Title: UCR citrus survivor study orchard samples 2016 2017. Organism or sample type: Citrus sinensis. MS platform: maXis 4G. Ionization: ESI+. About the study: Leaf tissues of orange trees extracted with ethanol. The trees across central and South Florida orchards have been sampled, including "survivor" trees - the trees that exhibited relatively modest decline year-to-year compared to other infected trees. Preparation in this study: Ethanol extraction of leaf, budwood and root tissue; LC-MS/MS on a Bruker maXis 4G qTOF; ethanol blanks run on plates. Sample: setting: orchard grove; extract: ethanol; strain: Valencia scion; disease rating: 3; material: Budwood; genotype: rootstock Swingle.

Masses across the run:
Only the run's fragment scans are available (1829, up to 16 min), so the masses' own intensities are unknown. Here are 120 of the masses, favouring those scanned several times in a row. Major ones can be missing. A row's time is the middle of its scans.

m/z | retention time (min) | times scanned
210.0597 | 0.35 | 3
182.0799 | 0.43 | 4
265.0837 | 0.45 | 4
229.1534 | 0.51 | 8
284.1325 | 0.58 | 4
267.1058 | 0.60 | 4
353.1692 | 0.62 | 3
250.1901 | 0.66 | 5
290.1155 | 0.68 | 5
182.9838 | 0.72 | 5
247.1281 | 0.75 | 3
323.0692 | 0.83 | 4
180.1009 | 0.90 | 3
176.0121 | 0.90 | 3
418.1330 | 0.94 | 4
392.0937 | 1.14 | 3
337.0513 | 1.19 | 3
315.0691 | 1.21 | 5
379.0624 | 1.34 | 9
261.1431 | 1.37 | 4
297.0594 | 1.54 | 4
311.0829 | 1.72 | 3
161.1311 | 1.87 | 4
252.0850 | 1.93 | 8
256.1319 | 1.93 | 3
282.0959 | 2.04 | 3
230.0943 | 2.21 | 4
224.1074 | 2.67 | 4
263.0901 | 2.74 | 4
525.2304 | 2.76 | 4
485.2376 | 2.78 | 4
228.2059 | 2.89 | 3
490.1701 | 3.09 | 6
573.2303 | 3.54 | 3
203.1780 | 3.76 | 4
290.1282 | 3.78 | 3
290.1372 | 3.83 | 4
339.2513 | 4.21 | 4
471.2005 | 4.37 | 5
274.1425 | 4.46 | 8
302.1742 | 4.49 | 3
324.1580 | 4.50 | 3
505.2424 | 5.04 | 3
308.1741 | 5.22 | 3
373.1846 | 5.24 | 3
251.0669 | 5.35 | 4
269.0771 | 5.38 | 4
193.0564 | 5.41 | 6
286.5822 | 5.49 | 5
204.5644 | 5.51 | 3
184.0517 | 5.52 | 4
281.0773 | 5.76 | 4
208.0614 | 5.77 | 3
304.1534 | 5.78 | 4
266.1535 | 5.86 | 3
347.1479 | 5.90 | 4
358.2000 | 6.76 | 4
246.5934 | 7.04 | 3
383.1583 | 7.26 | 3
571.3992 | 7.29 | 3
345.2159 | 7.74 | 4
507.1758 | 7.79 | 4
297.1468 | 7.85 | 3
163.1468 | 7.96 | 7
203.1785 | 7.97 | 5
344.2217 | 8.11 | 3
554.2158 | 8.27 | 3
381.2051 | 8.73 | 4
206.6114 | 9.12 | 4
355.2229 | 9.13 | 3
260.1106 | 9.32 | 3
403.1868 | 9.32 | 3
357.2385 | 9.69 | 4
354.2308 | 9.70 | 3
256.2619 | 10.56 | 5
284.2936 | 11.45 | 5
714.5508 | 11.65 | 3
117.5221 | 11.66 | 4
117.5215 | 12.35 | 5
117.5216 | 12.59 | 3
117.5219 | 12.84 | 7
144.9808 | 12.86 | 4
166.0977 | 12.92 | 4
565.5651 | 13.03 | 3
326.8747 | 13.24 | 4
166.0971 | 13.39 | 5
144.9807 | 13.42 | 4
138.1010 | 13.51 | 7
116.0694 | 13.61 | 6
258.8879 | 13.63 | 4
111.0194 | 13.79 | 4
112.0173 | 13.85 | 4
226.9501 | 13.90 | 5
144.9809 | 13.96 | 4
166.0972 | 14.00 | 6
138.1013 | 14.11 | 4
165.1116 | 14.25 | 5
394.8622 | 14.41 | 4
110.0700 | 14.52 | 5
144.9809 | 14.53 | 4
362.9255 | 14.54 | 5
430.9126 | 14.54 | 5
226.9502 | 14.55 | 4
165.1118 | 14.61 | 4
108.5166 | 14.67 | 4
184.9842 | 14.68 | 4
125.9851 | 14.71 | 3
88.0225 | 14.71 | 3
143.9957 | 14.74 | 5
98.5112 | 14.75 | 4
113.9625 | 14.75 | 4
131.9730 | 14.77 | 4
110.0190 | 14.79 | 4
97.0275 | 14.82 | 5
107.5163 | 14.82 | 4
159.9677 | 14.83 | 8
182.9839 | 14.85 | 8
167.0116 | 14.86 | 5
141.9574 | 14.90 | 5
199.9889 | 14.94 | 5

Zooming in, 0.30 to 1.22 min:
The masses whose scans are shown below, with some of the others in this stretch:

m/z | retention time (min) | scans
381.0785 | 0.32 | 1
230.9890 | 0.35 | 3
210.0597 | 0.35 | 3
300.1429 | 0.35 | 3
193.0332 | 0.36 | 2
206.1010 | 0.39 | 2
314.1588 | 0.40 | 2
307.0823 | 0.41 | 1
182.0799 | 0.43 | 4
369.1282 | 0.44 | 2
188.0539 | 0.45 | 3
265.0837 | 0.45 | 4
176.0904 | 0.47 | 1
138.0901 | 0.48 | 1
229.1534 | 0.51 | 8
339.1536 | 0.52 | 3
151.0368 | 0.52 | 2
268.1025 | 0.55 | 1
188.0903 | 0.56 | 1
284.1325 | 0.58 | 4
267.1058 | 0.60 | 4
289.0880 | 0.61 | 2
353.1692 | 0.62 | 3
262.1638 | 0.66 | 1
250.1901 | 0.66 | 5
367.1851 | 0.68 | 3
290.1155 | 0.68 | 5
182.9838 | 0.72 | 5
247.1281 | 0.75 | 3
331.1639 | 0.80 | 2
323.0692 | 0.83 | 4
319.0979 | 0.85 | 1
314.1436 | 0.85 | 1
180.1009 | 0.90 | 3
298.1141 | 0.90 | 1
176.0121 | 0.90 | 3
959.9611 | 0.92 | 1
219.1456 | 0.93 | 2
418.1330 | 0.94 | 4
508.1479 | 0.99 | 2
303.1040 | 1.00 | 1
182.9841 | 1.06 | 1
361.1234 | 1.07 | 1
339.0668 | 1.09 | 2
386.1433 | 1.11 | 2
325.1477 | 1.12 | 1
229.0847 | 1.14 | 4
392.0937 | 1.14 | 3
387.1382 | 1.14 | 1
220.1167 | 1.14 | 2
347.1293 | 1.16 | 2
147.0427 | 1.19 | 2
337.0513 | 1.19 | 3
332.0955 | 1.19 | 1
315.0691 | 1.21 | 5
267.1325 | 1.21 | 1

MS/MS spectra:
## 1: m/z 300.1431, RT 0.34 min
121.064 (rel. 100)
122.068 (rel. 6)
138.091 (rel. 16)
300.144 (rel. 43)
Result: Fragments: 138.091 C8H12NO+, 121.064 C8H9O+. Ion C14H22NO6+, likely [M+H]+ of C14H21NO6; structure open.
Possible structures for C14H21NO6 [M+H]+ (probability): NCCc1ccc(OC2OC(CO)C(O)C(O)C2O)cc1 (in silico): 0.15; none of these: 0.85

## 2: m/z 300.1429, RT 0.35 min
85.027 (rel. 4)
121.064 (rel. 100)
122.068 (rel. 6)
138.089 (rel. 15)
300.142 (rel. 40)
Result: The ion is C14H22NO6+.

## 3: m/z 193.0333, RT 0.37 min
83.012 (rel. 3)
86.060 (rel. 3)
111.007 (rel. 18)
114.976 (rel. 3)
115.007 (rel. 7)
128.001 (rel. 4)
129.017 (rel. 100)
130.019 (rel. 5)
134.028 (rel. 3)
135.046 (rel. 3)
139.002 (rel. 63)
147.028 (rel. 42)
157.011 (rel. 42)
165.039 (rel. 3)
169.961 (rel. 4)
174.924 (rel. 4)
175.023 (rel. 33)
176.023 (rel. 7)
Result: The precursor loses H2O (water) to 175.023, H4O2 (two waters) to 157.011, CH2O2 (formic acid (or H2O + CO)) to 147.028. C6H8O7, seen as [M+H]+. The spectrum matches Citric acid, O=C(O)CC(O)(CC(=O)O)C(=O)O (MSI level 2).

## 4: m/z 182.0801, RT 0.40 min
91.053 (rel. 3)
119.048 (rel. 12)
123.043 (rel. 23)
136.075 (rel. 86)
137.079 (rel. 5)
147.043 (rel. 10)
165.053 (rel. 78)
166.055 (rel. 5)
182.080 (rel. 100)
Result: Fragments: 165.053 C9H9O3+, 136.075 C8H10NO+. [M+H]+ of Tyrosine (C9H11NO3); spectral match. NC(Cc1ccc(O)cc1)C(=O)O

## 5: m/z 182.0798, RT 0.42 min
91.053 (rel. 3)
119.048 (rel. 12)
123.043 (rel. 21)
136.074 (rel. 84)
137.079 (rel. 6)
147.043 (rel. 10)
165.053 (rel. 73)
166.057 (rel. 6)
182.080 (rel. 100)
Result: The precursor loses H3N (ammonia) to 165.053, CH2O2 (formic acid (or H2O + CO)) to 136.074. Diagnostic: 136.074 tyrosine immonium. Tyrosine, C9H11NO3, [M+H]+, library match (level 2). SMILES C(=O)(O)C(N)Cc1ccc(O)cc1. Class: Organic acids and derivatives > Carboxylic acids and derivatives.

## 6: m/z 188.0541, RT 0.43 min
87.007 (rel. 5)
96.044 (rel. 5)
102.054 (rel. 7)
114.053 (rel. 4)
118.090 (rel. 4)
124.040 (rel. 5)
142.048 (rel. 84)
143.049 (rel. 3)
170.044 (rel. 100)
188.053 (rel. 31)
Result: Assigned ions: 170.044 C7H8NO4+, 142.048 C6H8NO3+, 124.040 C6H6NO2+, 102.054 C4H8NO2+. The ion is C7H10NO5+. Class: Carboxylic acids and derivatives.

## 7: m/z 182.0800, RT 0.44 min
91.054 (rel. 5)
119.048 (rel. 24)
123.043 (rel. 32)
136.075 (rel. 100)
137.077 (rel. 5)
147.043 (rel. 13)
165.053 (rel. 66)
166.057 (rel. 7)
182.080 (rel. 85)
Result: Assigned product ions: 165.053 C9H9O3+, 136.075 C8H10NO+. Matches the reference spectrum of Tyrosine. Formula C9H11NO3, ion [M+H]+, structure O=C(O)C(N)Cc1ccc(O)cc1. Compound class: Organic acids and derivatives > Carboxylic acids and derivatives.

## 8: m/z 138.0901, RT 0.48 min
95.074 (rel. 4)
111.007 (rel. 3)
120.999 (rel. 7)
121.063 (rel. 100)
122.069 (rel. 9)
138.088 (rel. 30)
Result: Neutral losses: NH3 to 121.063. Ion formula probably C8H12NO+. A better scan would help confirm this.

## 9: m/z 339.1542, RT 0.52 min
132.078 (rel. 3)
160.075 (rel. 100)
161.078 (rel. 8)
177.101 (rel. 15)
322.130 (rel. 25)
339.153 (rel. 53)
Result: Fragment formulas: 177.101 C10H13N2O+, 160.075 C10H10NO+. Ion C16H23N2O6+, likely [M+H]+ of C16H22N2O6; structure open.
Possible structures for C16H22N2O6 [M+H]+ (probability): NCCc1c[nH]c2ccc(OC3OC(CO)C(O)C(O)C3O)cc12 (in silico): 0.09; NCCc1cn(C2CC(O)C(O)C(O)(CO)O2)c2ccc(O)cc12: 0.03; NCCc1c[nH]c2cc(OC3OC(CO)C(O)C(O)C3O)ccc12 (in silico): 0.03; none of these: 0.85

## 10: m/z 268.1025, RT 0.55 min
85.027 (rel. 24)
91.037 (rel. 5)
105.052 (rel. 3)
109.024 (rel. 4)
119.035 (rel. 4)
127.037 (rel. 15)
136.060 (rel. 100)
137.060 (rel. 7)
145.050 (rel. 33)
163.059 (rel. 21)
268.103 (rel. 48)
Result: Neutral losses: C5H8O4 to 136.060.

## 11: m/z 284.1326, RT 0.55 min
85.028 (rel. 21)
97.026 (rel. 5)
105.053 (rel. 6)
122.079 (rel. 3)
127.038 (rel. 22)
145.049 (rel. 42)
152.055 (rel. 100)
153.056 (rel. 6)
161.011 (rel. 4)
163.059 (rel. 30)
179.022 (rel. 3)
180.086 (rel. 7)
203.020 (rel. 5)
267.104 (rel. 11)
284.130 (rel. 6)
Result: The ion is C10H22NO8+.

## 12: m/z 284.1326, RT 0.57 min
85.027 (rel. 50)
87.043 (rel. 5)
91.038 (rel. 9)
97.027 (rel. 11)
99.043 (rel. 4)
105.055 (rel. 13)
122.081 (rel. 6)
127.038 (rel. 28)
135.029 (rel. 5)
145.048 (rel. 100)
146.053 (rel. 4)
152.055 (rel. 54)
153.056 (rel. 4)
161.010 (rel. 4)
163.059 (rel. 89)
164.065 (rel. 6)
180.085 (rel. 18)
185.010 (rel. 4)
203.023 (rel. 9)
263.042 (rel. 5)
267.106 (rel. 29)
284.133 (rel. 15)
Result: The ion is C10H22NO8+.

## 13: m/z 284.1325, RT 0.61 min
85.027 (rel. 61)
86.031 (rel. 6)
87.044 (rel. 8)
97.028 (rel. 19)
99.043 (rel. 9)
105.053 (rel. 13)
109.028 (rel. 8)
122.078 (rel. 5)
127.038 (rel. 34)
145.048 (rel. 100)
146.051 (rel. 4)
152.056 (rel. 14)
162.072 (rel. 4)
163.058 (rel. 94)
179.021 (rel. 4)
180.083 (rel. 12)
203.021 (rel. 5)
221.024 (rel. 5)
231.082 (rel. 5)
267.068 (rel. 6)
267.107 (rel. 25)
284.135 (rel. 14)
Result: Fragment formulas: 267.107 C10H19O8+, 163.058 C6H11O5+, 145.048 C6H9O4+, 127.038 C6H7O3+, 97.028 C5H5O2+, 85.027 C4H5O2+. Ion C10H22NO8+, likely [M+NH4]+ of C10H18O8; structure open.

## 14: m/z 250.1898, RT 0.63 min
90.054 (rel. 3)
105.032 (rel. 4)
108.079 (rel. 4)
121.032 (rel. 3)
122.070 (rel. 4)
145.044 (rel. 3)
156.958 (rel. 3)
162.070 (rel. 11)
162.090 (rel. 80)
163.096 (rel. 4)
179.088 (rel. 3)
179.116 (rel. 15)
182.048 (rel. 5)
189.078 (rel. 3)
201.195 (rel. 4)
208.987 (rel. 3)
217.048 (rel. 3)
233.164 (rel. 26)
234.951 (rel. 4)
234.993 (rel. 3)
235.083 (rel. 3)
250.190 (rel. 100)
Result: Ranked ion formulas (unconfirmed): C14H24N3O+ 0.84. If right, neutral C14H23N3O, [M+H]+. Assuming C14H24N3O+: assigned ions: 233.164 C14H21N2O+, 179.116 C10H15N2O+, 162.090 C10H12NO+.

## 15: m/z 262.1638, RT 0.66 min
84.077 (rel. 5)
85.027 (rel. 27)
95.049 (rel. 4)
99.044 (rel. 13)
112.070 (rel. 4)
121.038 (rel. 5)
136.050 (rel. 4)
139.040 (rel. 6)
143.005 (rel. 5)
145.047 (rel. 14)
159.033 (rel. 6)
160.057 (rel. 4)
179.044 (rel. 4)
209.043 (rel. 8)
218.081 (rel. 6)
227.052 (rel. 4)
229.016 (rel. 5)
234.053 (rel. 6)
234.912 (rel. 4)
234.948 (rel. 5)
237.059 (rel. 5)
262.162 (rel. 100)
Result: The ion is C12H24NO5+. A better scan would help confirm this.

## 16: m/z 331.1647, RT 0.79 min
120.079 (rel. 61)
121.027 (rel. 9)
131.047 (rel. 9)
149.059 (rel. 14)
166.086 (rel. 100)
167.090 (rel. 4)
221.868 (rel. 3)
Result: Fragments: 166.086 C9H12NO2+, 149.059 C9H9O2+, 121.027 C7H5O2+, 120.079 C8H10N+. The ion is C18H23N2O4+. Class: Carboxylic acids and derivatives.

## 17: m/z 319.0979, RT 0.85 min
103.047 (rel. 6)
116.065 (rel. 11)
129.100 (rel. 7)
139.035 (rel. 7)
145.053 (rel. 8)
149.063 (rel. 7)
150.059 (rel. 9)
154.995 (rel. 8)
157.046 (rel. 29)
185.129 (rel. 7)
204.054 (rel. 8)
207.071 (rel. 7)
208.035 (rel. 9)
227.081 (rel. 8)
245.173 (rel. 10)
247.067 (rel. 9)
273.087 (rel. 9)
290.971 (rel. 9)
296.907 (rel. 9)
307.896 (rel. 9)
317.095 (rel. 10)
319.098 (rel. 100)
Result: Neutral losses: C6H10O5 to 157.046, C6H12O6 to 139.035.

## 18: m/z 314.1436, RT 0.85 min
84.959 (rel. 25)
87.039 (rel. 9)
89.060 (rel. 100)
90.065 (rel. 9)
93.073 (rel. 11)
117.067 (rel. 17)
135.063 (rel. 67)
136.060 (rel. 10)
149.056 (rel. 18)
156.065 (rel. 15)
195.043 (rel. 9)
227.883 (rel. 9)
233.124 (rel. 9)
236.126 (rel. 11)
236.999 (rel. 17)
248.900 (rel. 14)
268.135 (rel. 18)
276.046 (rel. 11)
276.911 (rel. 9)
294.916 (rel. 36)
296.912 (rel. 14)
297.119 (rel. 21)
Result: Neutral losses: CH2O2 to 268.135. Small ions: 89.060 C4H9O2+. Often a marker: 89.060 (polyethylene glycol unit); isomers are possible.

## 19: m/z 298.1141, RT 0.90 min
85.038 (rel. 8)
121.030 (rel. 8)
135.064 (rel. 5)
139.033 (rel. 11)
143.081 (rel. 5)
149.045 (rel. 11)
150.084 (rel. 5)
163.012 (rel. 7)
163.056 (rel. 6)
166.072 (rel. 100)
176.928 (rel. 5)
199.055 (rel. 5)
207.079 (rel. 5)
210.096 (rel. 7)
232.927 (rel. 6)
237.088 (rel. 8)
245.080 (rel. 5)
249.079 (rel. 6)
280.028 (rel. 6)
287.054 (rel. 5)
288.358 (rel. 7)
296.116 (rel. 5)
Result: Neutral losses: C5H8O4 to 166.072. Fragments: 166.072 C6H8N5O+, 139.033 C2H7N2O5+, 85.038 C3H5N2O+. Ion formula probably C11H16N5O5+. Class: Purine nucleosides.

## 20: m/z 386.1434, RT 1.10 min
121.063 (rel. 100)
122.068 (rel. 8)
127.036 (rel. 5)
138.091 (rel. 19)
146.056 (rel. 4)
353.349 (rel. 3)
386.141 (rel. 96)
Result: Fragments: 138.091 C8H12NO+, 121.063 C8H9O+. Ion C17H24NO9+, likely [M+H]+ of C17H23NO9; structure open.
Possible structures for C17H23NO9 [M+H]+ (probability): NCCc1ccc(OC2OC(COC(=O)CC(=O)O)C(O)C(O)C2O)cc1 (in silico): 0.20; none of these: 0.80

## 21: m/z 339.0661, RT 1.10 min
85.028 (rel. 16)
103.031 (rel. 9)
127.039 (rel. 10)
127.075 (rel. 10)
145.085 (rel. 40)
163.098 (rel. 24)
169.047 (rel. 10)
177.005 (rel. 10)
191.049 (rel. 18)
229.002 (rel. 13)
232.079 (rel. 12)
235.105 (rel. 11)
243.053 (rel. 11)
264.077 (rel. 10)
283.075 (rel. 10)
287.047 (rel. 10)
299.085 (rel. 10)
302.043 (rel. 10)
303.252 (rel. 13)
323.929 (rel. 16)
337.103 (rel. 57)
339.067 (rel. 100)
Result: Small ions: 85.028 C4H5O2+.

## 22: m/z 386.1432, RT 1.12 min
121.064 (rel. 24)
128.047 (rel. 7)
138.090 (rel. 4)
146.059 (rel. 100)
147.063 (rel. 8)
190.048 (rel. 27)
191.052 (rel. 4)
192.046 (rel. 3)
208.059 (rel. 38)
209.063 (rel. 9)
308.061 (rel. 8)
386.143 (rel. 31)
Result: Ion C17H24NO9+, likely [M+H]+ of C17H23NO9; structure open. A better scan would help confirm this.
Possible structures for C17H23NO9 [M+H]+ (probability): NCCc1ccc(OC2OC(COC(=O)CC(=O)O)C(O)C(O)C2O)cc1 (in silico): 0.18; none of these: 0.82

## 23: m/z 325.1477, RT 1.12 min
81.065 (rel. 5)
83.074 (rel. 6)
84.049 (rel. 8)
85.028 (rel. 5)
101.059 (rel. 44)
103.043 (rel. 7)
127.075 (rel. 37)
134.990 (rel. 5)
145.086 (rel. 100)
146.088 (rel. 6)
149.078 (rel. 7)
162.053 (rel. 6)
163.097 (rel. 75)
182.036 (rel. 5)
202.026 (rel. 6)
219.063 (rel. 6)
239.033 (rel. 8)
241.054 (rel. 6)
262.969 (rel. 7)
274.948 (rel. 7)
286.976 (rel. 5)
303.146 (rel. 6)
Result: Neutral losses: C6H12O6 to 145.086. Fragments: 145.086 C7H13O3+, 127.075 C7H11O2+, 101.059 C5H9O2+. Ion formula probably C13H25O9+.
Possible structures for C13H24O9 [M+H]+ (probability): COC(=O)CC(CC(C)O)OC1OC(CO)C(O)C(O)C1O: 0.08; COC(CC=O)C(OC1OC(CO)C(O)C(O)C1O)C(C)O: 0.05; none of these: 0.87

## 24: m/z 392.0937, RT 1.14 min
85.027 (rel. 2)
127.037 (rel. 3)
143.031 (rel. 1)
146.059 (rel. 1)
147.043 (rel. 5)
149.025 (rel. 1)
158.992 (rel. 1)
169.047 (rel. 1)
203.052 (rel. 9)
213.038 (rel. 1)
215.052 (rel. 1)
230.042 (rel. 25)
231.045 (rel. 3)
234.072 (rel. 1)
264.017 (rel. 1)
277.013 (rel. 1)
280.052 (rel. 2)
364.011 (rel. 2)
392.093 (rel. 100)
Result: Fragments: 147.043 C9H7O2+, 85.027 C4H5O2+. Ion C16H19NNaO9+, likely [M+Na]+ of C16H19NO9; structure open.
Possible structures for C16H19NO9 [M+Na]+ (probability): O=C(O)CC1(OC2OC(CO)C(O)C(O)C2O)C(=O)Nc2ccccc21: 0.15; none of these: 0.85

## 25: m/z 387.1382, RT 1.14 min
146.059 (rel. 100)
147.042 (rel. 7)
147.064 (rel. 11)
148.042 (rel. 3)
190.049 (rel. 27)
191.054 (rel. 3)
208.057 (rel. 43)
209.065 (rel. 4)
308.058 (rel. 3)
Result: Appears at about the same time as scan 24, and the two masses fit one molecule, C16H19NO9, as [M+Na]+ there and [M+NH4]+ here. The ion is then C16H23N2O9+.
Possible structures for C16H19NO9 [M+NH4]+ (probability): O=C(O)CC1(OC2OC(CO)C(O)C(O)C2O)C(=O)Nc2ccccc21: 0.29; O=C(O)CC1(O)C(=O)N(C2OC(CO)C(O)C(O)C2O)c2ccccc21: 0.18; O=C(O)C1=CC(O)c2cccc(OC3OC(CO)C(O)C(O)C3O)c2N1: 0.08; none of these: 0.45

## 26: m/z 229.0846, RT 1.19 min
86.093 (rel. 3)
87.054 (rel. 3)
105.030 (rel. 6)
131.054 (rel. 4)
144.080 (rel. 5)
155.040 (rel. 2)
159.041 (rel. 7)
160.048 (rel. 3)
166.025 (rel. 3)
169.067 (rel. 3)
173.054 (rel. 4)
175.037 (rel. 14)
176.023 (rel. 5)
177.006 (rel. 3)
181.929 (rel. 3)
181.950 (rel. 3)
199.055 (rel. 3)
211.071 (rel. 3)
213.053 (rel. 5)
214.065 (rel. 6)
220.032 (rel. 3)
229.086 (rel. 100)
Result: The ion is C14H13O3+. A better scan would help confirm this.

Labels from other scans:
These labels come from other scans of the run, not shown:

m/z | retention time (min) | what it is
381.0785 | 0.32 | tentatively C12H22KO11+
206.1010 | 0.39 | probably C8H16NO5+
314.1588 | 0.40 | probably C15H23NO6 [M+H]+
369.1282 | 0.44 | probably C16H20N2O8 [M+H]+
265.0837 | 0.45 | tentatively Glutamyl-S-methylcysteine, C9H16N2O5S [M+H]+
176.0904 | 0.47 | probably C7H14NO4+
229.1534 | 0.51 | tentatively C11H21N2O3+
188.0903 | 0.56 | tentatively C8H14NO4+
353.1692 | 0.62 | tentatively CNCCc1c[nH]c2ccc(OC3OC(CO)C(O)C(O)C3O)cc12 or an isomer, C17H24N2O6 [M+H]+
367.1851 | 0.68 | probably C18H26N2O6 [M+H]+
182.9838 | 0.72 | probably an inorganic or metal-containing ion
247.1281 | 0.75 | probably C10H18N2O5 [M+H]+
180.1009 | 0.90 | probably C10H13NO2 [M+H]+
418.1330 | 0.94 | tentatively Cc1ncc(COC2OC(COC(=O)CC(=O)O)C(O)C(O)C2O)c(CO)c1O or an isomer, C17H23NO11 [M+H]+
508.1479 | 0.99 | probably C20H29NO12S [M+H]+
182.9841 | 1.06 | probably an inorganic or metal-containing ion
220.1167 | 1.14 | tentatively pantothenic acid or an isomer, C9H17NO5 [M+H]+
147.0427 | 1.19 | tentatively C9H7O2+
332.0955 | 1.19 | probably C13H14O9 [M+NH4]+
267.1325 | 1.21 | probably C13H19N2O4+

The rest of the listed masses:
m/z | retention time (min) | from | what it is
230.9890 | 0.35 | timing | probably [M+K]+ of the molecule that gives 193.0332 (putatively Citric acid)
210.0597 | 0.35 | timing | probably [M+NH4]+ of the molecule that gives 193.0332 (putatively Citric acid)
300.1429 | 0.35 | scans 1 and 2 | probably C14H21NO6 [M+H]+
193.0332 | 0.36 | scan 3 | putatively Citric acid, C6H8O7 [M+H]+
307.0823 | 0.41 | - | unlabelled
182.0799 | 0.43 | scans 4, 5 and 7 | putatively Tyrosine, C9H11NO3 [M+H]+
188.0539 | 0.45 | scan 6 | C7H10NO5+
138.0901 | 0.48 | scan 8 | tentatively C8H12NO+
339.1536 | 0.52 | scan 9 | probably C16H22N2O6 [M+H]+
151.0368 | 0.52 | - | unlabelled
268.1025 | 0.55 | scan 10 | unlabelled
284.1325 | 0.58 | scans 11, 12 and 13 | probably C10H18O8 [M+NH4]+
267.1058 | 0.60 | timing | probably [M+H]+ of the molecule that gives 284.1325 (C10H18O8)
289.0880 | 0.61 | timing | probably [M+Na]+ of the molecule that gives 284.1325 (C10H18O8)
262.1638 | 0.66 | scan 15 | probably C12H24NO5+
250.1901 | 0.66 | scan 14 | unlabelled
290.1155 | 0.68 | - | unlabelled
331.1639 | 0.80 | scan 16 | C18H23N2O4+
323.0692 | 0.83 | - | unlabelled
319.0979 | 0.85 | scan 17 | unlabelled
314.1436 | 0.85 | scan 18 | unlabelled
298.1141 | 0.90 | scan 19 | tentatively C11H16N5O5+
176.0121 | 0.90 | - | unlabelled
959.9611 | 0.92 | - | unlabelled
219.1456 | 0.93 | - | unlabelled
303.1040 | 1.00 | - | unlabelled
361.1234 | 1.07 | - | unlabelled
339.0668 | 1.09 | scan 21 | unlabelled
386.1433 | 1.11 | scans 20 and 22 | probably C17H23NO9 [M+H]+
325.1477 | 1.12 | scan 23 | tentatively C13H25O9+
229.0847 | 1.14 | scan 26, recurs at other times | probably C14H13O3+ (perhaps background, or a peak's tail)
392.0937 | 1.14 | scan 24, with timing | probably [M+Na]+ of the molecule that gives 387.1382 (C16H19NO9)
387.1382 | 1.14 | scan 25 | probably C16H19NO9 [M+NH4]+
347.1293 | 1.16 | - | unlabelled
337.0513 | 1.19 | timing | probably [M+Na]+ of the molecule that gives 332.0955 (C13H14O9)
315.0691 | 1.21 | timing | probably [M+H]+ of the molecule that gives 332.0955 (C13H14O9)

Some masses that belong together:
- At 0.36 min, 3 masses probably come from one molecule, putatively Citric acid (C6H8O7): 193.0332 [M+H]+, 210.0597 [M+NH4]+ and 230.9890 [M+K]+.
- At 0.58 min, 3 masses probably come from one molecule, C10H18O8: 284.1325 [M+NH4]+, 267.1058 [M+H]+ and 289.0880 [M+Na]+.
- At 1.14 min, 2 masses probably come from one molecule, C16H19NO9: 387.1382 [M+NH4]+ and 392.0937 [M+Na]+.
- At 1.19 min, 3 masses probably come from one molecule, C13H14O9: 332.0955 [M+NH4]+, 315.0691 [M+H]+ and 337.0513 [M+Na]+.